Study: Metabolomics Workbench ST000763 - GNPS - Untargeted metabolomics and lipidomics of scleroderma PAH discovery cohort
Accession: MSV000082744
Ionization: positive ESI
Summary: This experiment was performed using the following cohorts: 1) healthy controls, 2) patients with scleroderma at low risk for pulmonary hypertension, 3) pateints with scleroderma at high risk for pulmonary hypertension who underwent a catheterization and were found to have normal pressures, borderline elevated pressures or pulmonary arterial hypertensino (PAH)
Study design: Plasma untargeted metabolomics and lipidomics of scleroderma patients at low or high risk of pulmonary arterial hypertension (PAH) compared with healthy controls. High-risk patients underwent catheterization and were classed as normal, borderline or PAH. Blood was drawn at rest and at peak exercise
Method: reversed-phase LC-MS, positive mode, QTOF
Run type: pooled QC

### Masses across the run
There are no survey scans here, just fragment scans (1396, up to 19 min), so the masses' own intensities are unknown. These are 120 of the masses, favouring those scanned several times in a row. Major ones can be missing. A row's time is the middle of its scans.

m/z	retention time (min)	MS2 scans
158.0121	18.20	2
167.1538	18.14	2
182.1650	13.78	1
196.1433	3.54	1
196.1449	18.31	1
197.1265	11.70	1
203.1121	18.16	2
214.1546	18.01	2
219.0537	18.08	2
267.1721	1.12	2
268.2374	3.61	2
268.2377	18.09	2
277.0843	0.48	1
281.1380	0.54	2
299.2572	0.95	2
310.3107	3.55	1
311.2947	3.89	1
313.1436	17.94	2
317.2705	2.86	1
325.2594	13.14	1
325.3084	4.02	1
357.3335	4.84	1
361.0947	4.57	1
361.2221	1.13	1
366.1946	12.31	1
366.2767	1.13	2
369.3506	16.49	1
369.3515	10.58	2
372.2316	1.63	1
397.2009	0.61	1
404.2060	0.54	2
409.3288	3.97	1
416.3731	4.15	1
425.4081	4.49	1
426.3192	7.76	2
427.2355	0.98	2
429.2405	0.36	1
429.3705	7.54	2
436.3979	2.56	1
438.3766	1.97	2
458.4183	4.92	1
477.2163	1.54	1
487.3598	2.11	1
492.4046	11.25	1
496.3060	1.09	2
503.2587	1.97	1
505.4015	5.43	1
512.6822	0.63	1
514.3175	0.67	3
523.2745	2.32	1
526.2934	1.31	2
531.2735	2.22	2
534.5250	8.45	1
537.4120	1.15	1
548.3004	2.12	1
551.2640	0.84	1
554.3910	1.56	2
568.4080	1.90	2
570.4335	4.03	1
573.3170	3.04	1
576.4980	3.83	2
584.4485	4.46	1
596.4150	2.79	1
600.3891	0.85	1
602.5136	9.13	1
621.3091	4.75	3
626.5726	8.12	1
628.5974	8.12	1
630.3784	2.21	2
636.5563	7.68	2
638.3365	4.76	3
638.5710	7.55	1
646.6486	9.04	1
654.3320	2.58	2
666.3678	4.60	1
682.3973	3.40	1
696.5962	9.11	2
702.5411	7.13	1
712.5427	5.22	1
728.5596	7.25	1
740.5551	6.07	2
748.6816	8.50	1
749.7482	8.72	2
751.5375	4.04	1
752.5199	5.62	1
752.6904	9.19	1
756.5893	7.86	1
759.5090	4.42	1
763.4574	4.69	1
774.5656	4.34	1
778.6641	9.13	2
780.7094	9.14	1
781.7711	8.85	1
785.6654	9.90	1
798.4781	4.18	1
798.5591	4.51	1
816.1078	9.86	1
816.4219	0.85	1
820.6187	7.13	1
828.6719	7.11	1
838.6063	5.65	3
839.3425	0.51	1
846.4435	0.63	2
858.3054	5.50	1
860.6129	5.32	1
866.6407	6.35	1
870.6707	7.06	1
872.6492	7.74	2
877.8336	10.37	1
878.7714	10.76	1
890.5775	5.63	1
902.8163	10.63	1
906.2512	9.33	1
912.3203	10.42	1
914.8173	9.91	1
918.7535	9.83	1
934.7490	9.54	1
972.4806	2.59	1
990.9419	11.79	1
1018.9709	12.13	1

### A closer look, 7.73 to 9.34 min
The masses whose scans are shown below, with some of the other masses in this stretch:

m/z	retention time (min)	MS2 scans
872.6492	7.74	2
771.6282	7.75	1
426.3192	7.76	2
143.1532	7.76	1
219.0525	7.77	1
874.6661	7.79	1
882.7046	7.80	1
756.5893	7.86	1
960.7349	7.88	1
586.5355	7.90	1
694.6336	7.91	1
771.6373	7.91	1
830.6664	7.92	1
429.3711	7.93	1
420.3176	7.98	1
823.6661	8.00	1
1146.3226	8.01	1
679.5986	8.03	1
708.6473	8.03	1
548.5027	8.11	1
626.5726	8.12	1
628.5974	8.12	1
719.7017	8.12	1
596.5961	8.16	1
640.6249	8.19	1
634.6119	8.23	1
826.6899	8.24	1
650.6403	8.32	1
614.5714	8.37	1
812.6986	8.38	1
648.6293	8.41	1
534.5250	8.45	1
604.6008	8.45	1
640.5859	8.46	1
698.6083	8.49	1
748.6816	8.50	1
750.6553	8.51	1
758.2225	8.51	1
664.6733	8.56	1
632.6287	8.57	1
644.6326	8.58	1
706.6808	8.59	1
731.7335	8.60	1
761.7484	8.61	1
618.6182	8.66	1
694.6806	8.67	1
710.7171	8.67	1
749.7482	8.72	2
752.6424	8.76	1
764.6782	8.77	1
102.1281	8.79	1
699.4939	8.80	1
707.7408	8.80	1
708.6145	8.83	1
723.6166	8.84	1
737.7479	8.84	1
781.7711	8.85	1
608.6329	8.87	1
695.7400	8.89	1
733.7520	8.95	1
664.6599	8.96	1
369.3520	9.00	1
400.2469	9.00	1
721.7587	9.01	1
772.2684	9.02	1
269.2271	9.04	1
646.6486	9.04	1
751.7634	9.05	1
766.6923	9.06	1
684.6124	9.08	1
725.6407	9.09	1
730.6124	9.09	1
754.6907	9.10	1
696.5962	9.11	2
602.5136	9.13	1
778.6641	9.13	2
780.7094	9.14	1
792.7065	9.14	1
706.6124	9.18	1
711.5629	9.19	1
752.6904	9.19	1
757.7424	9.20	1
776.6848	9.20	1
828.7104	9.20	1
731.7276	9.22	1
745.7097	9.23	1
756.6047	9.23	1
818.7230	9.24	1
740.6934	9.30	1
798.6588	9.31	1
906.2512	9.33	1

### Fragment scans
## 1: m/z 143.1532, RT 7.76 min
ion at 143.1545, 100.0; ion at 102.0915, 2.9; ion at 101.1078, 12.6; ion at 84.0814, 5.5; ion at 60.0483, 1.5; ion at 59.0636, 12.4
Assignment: C8H19N2+; most likely C8H18N2 as [M+H]+. No structure assigned. Likely class: Organonitrogen compounds.
Peak assignments:
  143.1545 precursor
  101.1078 C5H13N2+
  84.0814 C5H10N+
Ranked candidates for C8H18N2 [M+H]+:
  N,N'-di(propan-2-yl)ethene-1,2-diamine, CC(C)NC=CNC(C)C 0.06
  N,N'-di(propan-2-yl)ethanimidamide, CC(=NC(C)C)NC(C)C 0.06
  not listed 0.88

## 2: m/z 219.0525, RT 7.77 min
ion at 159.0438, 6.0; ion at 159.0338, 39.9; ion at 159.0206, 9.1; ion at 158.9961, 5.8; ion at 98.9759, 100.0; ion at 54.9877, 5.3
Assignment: Likely metal adduct ion.

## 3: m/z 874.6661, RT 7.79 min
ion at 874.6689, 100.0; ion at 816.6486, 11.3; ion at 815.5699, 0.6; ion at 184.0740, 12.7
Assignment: Best ion formula, uncertain: C52H93NO7P+. A better scan would help confirm this.
Peak assignments:
  874.6689 precursor
  184.0740 C5H15NO4P+

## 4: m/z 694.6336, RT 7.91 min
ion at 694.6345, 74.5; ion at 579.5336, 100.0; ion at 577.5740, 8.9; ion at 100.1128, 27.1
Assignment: Best ion formula, uncertain: C43H84NO5+.
Peak assignments:
  694.6345 precursor
  579.5336 C37H71O4+
  577.5740 C42H73+
  100.1128 C6H14N+

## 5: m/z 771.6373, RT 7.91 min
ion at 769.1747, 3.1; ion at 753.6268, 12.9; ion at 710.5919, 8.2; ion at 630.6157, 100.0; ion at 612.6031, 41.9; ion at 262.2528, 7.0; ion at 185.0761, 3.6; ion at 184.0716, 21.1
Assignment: Composition C44H88N2O6P+; not identified further.
Peak assignments:
  753.6268 C44H86N2O5P+
  262.2528 C18H32N+

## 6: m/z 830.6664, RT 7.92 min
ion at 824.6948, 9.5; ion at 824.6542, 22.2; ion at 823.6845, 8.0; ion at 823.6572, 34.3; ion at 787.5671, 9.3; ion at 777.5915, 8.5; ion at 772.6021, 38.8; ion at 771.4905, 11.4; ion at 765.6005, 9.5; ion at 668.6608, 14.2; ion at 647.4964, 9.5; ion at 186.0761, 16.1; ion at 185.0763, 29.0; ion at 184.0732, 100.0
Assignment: phosphatidylcholine; PC 39:1; C47H92NO8P; [M+H]+.
Peak assignments:
  184.0732 C5H15NO4P+

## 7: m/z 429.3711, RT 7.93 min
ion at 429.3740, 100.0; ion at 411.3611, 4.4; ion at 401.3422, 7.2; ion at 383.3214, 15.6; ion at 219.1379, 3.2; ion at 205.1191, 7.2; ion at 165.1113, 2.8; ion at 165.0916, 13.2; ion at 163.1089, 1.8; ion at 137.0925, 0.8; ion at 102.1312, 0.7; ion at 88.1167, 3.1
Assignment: Composition C29H49O2+; not identified further. A better scan would help confirm this.

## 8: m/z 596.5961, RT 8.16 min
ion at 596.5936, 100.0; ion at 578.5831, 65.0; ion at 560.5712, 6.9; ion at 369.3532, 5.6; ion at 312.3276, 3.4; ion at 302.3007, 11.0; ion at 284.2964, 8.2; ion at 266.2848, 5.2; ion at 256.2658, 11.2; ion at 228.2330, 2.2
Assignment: [M+H]+ of Cer 38:0;O2, C38H77NO3; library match, given at the level the spectrum supports.
Peak assignments:
  596.5936 precursor
  312.3276 C20H42NO+
  284.2964 C18H38NO+
  266.2848 C18H36N+
  256.2658 C16H34NO+

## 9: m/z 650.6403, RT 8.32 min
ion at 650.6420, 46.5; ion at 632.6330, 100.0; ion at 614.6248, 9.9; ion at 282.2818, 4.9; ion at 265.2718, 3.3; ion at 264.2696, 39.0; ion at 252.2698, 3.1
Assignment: Tentative: Cer 18:1;O2/24:0 (C42H83NO3, [M+H]+). Double-bond positions are not determined. (ceramide).
Peak assignments:
  650.6420 precursor
  632.6330 C42H82NO2+
  614.6248 C42H80NO+
  282.2818 C18H36NO+
  264.2696 C18H34N+
  252.2698 C17H34N+

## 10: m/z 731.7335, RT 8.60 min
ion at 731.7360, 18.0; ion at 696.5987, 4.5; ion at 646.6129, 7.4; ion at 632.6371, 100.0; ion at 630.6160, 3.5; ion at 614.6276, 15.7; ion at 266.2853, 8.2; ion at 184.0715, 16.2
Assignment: Tentative formulas, best first: C48H95N2O2+, score 0.14.

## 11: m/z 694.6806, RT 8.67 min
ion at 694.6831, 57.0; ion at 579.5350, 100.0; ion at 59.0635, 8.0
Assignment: Likely inorganic or metal-containing ion.

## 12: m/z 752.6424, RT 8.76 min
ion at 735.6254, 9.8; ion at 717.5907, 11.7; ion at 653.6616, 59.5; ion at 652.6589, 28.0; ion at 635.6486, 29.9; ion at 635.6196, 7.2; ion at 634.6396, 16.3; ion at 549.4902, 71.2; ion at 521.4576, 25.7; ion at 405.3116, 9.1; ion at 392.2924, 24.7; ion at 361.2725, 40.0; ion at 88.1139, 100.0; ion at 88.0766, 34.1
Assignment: Fragments with one fitting formula: 88.0766 C4H10NO+.

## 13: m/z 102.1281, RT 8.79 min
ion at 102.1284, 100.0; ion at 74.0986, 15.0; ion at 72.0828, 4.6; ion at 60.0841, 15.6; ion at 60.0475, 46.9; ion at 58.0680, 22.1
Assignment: Best ion formula, uncertain: C6H16N+.

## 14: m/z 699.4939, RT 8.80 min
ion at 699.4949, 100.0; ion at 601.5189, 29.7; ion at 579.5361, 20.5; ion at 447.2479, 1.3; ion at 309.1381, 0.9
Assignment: Best ion formula, uncertain: C37H73NaO8P+. A better scan would help confirm this.
Peak assignments:
  699.4949 precursor
  601.5189 C37H70NaO4+
  579.5361 C35H72NaO4+
  447.2479 C20H41NaO7P+

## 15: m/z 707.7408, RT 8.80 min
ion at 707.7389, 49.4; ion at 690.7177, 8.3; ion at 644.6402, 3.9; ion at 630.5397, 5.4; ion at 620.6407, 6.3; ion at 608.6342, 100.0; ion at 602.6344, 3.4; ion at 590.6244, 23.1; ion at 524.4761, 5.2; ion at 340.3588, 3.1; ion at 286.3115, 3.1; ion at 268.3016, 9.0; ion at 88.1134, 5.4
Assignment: Fragments with one fitting formula: 88.1134 C5H14N+. Tentative formulas, best first: C46H95N2O2+, score 0.50.

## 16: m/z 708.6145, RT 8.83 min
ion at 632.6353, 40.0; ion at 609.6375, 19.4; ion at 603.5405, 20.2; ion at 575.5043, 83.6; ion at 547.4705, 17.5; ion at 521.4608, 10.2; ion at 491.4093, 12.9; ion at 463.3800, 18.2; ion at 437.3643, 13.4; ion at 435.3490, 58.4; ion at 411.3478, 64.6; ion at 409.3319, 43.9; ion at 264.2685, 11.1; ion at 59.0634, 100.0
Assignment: Composition C43H82NO6+; not identified further. Likely class: Glycerolipids.
Peak assignments:
  575.5043 C37H67O4+
  547.4705 C35H63O4+
  521.4608 C33H61O4+
  491.4093 C31H55O4+
  463.3800 C29H51O4+
  437.3643 C27H49O4+
  435.3490 C27H47O4+
  411.3478 C25H47O4+
  409.3319 C25H45O4+
  264.2685 C18H34N+

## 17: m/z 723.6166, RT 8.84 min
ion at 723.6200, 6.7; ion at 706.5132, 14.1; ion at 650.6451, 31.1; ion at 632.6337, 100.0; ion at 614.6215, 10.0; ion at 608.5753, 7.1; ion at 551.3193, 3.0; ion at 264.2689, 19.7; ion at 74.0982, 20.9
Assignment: Tentative formulas, best first: C43H84N2O4P+, score 0.10.

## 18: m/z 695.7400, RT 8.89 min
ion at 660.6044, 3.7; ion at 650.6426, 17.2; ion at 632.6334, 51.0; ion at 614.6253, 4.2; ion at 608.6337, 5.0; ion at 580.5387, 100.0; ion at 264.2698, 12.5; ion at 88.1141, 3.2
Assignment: Likely inorganic or metal-containing ion.

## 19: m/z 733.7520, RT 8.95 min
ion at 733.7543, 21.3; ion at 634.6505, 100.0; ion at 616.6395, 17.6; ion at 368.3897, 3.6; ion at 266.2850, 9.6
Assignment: Tentative formulas, best first: C48H97N2O2+, score 0.74. If C48H97N2O2+: assigned ions: 634.6505 C42H84NO2+, 616.6395 C42H82NO+, 266.2850 C18H36N+.

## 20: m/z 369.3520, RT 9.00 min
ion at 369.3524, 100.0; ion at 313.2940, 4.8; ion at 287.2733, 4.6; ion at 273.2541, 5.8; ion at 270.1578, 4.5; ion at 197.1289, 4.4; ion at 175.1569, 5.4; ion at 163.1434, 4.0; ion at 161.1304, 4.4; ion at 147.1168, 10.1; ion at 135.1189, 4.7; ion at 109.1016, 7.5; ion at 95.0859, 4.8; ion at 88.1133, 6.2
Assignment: Composition C27H45+; not identified further. Possibly formed in the source.

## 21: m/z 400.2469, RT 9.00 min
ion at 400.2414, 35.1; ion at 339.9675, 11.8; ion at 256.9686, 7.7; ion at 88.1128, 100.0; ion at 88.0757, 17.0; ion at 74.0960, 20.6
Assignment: Tentative formulas, best first: C24H34NO4+, score 0.58. Top candidate: [M+H]+ of C24H33NO4. If C24H34NO4+: assigned product ions: 88.1128 C5H14N+, 88.0757 C4H10NO+, 74.0960 C4H12N+.

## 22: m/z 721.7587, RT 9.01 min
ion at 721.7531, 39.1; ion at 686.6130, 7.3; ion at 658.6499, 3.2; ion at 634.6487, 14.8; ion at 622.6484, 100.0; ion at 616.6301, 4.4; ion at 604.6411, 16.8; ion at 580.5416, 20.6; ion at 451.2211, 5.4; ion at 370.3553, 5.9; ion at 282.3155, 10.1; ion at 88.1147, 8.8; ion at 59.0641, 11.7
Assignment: Tentative formulas, best first: C47H97N2O2+, score 0.13.

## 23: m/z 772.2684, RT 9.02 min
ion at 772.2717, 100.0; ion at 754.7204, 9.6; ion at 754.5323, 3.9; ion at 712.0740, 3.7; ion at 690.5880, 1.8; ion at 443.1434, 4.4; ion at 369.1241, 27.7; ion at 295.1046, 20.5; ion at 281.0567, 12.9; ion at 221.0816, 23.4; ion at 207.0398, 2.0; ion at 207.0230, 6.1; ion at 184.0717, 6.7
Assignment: Likely siloxane background ion. A better scan would help confirm this.

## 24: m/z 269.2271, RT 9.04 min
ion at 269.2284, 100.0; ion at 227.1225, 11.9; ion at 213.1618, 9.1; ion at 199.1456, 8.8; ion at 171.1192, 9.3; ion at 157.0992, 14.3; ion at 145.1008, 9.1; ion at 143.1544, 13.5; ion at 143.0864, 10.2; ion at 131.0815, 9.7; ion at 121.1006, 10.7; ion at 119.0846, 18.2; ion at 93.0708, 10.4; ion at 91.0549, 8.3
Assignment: Best ion formula, uncertain: C20H29+.

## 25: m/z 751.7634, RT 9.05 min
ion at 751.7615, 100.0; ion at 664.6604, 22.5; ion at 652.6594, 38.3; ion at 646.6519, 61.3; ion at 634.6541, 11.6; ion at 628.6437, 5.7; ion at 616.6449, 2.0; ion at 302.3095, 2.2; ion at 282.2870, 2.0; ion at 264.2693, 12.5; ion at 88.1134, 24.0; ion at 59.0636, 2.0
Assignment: Fragments with one fitting formula: 88.1134 C5H14N+. Tentative formulas, best first: C48H99N2O3+, score 0.29.

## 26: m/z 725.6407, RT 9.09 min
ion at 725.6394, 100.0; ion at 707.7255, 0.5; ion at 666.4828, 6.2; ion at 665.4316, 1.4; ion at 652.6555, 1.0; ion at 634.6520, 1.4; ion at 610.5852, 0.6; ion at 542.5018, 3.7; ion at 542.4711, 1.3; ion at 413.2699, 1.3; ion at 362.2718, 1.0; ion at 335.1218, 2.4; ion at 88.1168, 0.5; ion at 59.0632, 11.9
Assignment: Composition C43H85N2O6+; not identified further. This ion alone may not settle the call.

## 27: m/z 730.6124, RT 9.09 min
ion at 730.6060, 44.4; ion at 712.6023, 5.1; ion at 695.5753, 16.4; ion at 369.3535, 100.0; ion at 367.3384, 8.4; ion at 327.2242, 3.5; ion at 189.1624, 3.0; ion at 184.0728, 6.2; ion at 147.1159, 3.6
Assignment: Likely the lipid CE 22:6;O (C49H76O3, [M+NH4]+).
Peak assignments:
  712.6023 C49H78NO2+
  695.5753 C49H75O2+
  369.3535 C27H45+
  367.3384 C27H43+

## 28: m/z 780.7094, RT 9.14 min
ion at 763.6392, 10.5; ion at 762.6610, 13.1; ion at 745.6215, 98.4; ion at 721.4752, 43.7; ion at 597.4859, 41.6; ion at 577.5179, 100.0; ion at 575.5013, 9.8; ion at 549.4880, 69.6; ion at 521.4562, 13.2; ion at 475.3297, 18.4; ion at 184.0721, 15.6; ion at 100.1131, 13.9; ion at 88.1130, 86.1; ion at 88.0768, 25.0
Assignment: Composition C48H94NO6+; not identified further. Likely class: Glycerolipids. A better scan would help confirm this.
Peak assignments:
  577.5179 C37H69O4+
  549.4880 C35H65O4+
  521.4562 C33H61O4+

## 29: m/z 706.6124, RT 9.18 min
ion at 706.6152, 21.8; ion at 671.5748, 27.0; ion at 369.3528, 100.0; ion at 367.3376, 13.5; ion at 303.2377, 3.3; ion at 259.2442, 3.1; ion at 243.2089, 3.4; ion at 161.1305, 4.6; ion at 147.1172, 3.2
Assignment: Lipid CE 20:4;O (C47H76O3, [M+NH4]+); chains and positions are not fixed.
Peak assignments:
  706.6152 precursor
  671.5748 C47H75O2+
  369.3528 C27H45+
  367.3376 C27H43+

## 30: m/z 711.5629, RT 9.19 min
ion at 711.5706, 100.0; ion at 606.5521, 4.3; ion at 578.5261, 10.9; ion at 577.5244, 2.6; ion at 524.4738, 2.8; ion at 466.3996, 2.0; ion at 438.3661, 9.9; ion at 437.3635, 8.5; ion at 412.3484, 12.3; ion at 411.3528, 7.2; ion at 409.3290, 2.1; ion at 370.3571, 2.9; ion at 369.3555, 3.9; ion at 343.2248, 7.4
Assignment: Comes out with scan 29, and the two masses fit one molecule, C47H76O3, as [M+NH4]+ there and [M+Na]+ here. That would make the ion C47H76NaO3+.

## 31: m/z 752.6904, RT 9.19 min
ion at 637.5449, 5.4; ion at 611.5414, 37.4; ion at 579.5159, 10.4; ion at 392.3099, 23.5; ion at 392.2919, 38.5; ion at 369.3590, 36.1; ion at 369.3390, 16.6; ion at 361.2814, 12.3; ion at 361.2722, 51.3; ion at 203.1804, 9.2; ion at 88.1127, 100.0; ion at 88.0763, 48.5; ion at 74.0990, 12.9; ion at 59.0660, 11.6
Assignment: Fragments with one fitting formula: 88.1127 C5H14N+, 88.0763 C4H10NO+.

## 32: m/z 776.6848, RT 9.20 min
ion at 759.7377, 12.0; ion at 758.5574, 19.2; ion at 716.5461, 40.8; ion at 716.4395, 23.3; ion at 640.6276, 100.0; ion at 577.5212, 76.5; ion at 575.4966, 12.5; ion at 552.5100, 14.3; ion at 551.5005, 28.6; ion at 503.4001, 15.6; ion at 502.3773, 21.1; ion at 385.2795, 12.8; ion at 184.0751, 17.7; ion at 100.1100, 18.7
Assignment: No annotation.

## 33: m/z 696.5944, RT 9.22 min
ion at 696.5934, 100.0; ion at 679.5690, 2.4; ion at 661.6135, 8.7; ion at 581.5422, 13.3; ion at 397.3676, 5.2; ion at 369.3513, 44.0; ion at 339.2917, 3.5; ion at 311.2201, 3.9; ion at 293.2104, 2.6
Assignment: Best ion formula, uncertain: C45H78NO4+.
Peak assignments:
  696.5934 precursor
  679.5690 C45H75O4+
  397.3676 C25H49O3+
  369.3513 C27H45+
  339.2917 C21H39O3+
  293.2104 C18H29O3+

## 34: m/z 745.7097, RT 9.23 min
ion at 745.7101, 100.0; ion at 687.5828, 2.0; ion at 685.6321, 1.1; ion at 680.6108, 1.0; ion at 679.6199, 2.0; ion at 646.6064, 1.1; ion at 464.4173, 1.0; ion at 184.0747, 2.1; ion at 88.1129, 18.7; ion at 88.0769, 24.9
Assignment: Fragments with one fitting formula: 88.1129 C5H14N+, 88.0769 C4H10NO+.

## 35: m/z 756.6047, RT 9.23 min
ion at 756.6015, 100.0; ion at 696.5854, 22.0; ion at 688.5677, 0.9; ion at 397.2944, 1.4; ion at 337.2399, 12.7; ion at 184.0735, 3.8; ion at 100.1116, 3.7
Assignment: Precursor loses C2H4O2 to 696.5854. Fragments with one fitting formula: 100.1116 C6H14N+.

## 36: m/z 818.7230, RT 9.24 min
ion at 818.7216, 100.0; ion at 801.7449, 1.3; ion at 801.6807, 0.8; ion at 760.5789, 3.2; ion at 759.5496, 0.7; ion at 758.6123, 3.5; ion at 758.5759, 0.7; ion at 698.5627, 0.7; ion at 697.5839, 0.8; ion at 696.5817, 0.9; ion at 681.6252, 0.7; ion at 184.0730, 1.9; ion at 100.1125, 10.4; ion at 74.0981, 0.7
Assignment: Best ion formula, uncertain: C51H96NO6+. A better scan would help confirm this.

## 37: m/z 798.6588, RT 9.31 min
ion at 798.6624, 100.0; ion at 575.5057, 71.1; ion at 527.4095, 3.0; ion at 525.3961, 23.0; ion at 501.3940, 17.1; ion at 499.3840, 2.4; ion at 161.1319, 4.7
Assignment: Best ion formula, uncertain: C50H88NO6+.
Peak assignments:
  798.6624 precursor
  575.5057 C37H67O4+
  527.4095 C34H55O4+
  525.3961 C34H53O4+
  501.3940 C32H53O4+
  161.1319 C12H17+

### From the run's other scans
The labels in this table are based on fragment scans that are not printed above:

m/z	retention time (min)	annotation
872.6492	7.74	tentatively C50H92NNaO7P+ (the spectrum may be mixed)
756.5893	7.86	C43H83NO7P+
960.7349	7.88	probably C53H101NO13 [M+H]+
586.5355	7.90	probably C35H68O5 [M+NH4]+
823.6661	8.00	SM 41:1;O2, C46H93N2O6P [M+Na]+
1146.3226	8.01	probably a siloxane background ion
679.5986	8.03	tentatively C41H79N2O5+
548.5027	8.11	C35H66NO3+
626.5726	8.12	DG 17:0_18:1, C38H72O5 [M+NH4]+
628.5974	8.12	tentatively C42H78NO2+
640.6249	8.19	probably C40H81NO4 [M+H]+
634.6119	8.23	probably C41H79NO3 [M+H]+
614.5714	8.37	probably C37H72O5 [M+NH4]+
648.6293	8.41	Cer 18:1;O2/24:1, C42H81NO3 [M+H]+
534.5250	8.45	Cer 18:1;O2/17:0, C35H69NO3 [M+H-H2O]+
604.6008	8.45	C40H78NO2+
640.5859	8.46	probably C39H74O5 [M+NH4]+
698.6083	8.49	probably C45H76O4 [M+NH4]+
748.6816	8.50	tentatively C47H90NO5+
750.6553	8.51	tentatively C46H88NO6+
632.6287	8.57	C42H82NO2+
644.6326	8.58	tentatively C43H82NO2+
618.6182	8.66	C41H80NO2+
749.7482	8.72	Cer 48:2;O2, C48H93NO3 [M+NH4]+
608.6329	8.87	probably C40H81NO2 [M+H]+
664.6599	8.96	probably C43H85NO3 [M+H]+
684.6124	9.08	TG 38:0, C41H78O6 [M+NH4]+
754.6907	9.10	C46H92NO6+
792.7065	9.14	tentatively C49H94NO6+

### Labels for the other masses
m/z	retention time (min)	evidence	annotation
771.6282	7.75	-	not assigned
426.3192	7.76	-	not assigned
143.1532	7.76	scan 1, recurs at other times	probably C8H18N2 [M+H]+ (perhaps background, or a peak's tail)
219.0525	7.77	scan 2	probably a metal adduct ion
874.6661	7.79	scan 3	tentatively C52H93NO7P+
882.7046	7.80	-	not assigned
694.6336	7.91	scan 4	tentatively C43H84NO5+
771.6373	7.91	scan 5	C44H88N2O6P+
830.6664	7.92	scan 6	PC 39:1, C47H92NO8P [M+H]+
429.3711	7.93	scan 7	probably C29H49O2+
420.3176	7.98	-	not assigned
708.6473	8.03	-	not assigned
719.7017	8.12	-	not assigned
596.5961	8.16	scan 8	putatively Cer 38:0;O2, C38H77NO3 [M+H]+
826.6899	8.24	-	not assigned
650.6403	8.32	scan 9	tentatively Cer 18:1;O2/24:0 or an isomer, C42H83NO3 [M+H]+
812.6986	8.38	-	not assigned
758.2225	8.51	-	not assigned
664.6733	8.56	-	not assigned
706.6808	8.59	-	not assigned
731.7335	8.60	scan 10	not assigned
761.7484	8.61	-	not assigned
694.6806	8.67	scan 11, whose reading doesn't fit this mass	not assigned
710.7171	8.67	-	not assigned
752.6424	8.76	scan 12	not assigned
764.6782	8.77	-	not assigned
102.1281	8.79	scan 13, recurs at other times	tentatively C6H16N+ (perhaps background, or a peak's tail)
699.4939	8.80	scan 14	tentatively C37H73NaO8P+
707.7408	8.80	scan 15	not assigned
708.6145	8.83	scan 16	C43H82NO6+
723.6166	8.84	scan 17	not assigned
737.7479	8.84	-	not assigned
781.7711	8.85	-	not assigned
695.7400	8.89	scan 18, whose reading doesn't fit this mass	not assigned
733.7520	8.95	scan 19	not assigned
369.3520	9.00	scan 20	probably C27H45+
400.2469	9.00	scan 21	not assigned
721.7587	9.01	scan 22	not assigned
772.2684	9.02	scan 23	probably a siloxane background ion
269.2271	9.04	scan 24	tentatively C20H29+
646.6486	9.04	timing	probably [M+H-H2O]+ of the molecule that gives 664.6599 (C43H85NO3)
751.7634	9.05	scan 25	not assigned
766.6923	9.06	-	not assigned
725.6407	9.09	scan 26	probably C43H85N2O6+
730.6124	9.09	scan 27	likely CE 22:6;O, C49H76O3 [M+NH4]+
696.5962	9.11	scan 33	tentatively C45H78NO4+
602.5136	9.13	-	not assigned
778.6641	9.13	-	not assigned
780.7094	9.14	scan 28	probably C48H94NO6+
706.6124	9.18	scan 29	CE 20:4;O, C47H76O3 [M+NH4]+
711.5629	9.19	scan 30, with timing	probably [M+Na]+ of the molecule that gives 706.6124 (CE 20:4;O)
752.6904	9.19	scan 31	not assigned
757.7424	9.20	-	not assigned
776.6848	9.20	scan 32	not assigned
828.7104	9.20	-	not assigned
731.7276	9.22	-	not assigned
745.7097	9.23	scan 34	not assigned
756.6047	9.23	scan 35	not assigned
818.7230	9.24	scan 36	tentatively C51H96NO6+
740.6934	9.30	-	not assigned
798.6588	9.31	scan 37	tentatively C50H88NO6+
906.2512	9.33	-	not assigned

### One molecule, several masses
- At 8.96 min, 2 masses probably come from one molecule, C43H85NO3: 664.6599 [M+H]+ and 646.6486 [M+H-H2O]+.
- At 9.18 min, 2 masses probably come from one molecule, CE 20:4;O (C47H76O3): 706.6124 [M+NH4]+ and 711.5629 [M+Na]+.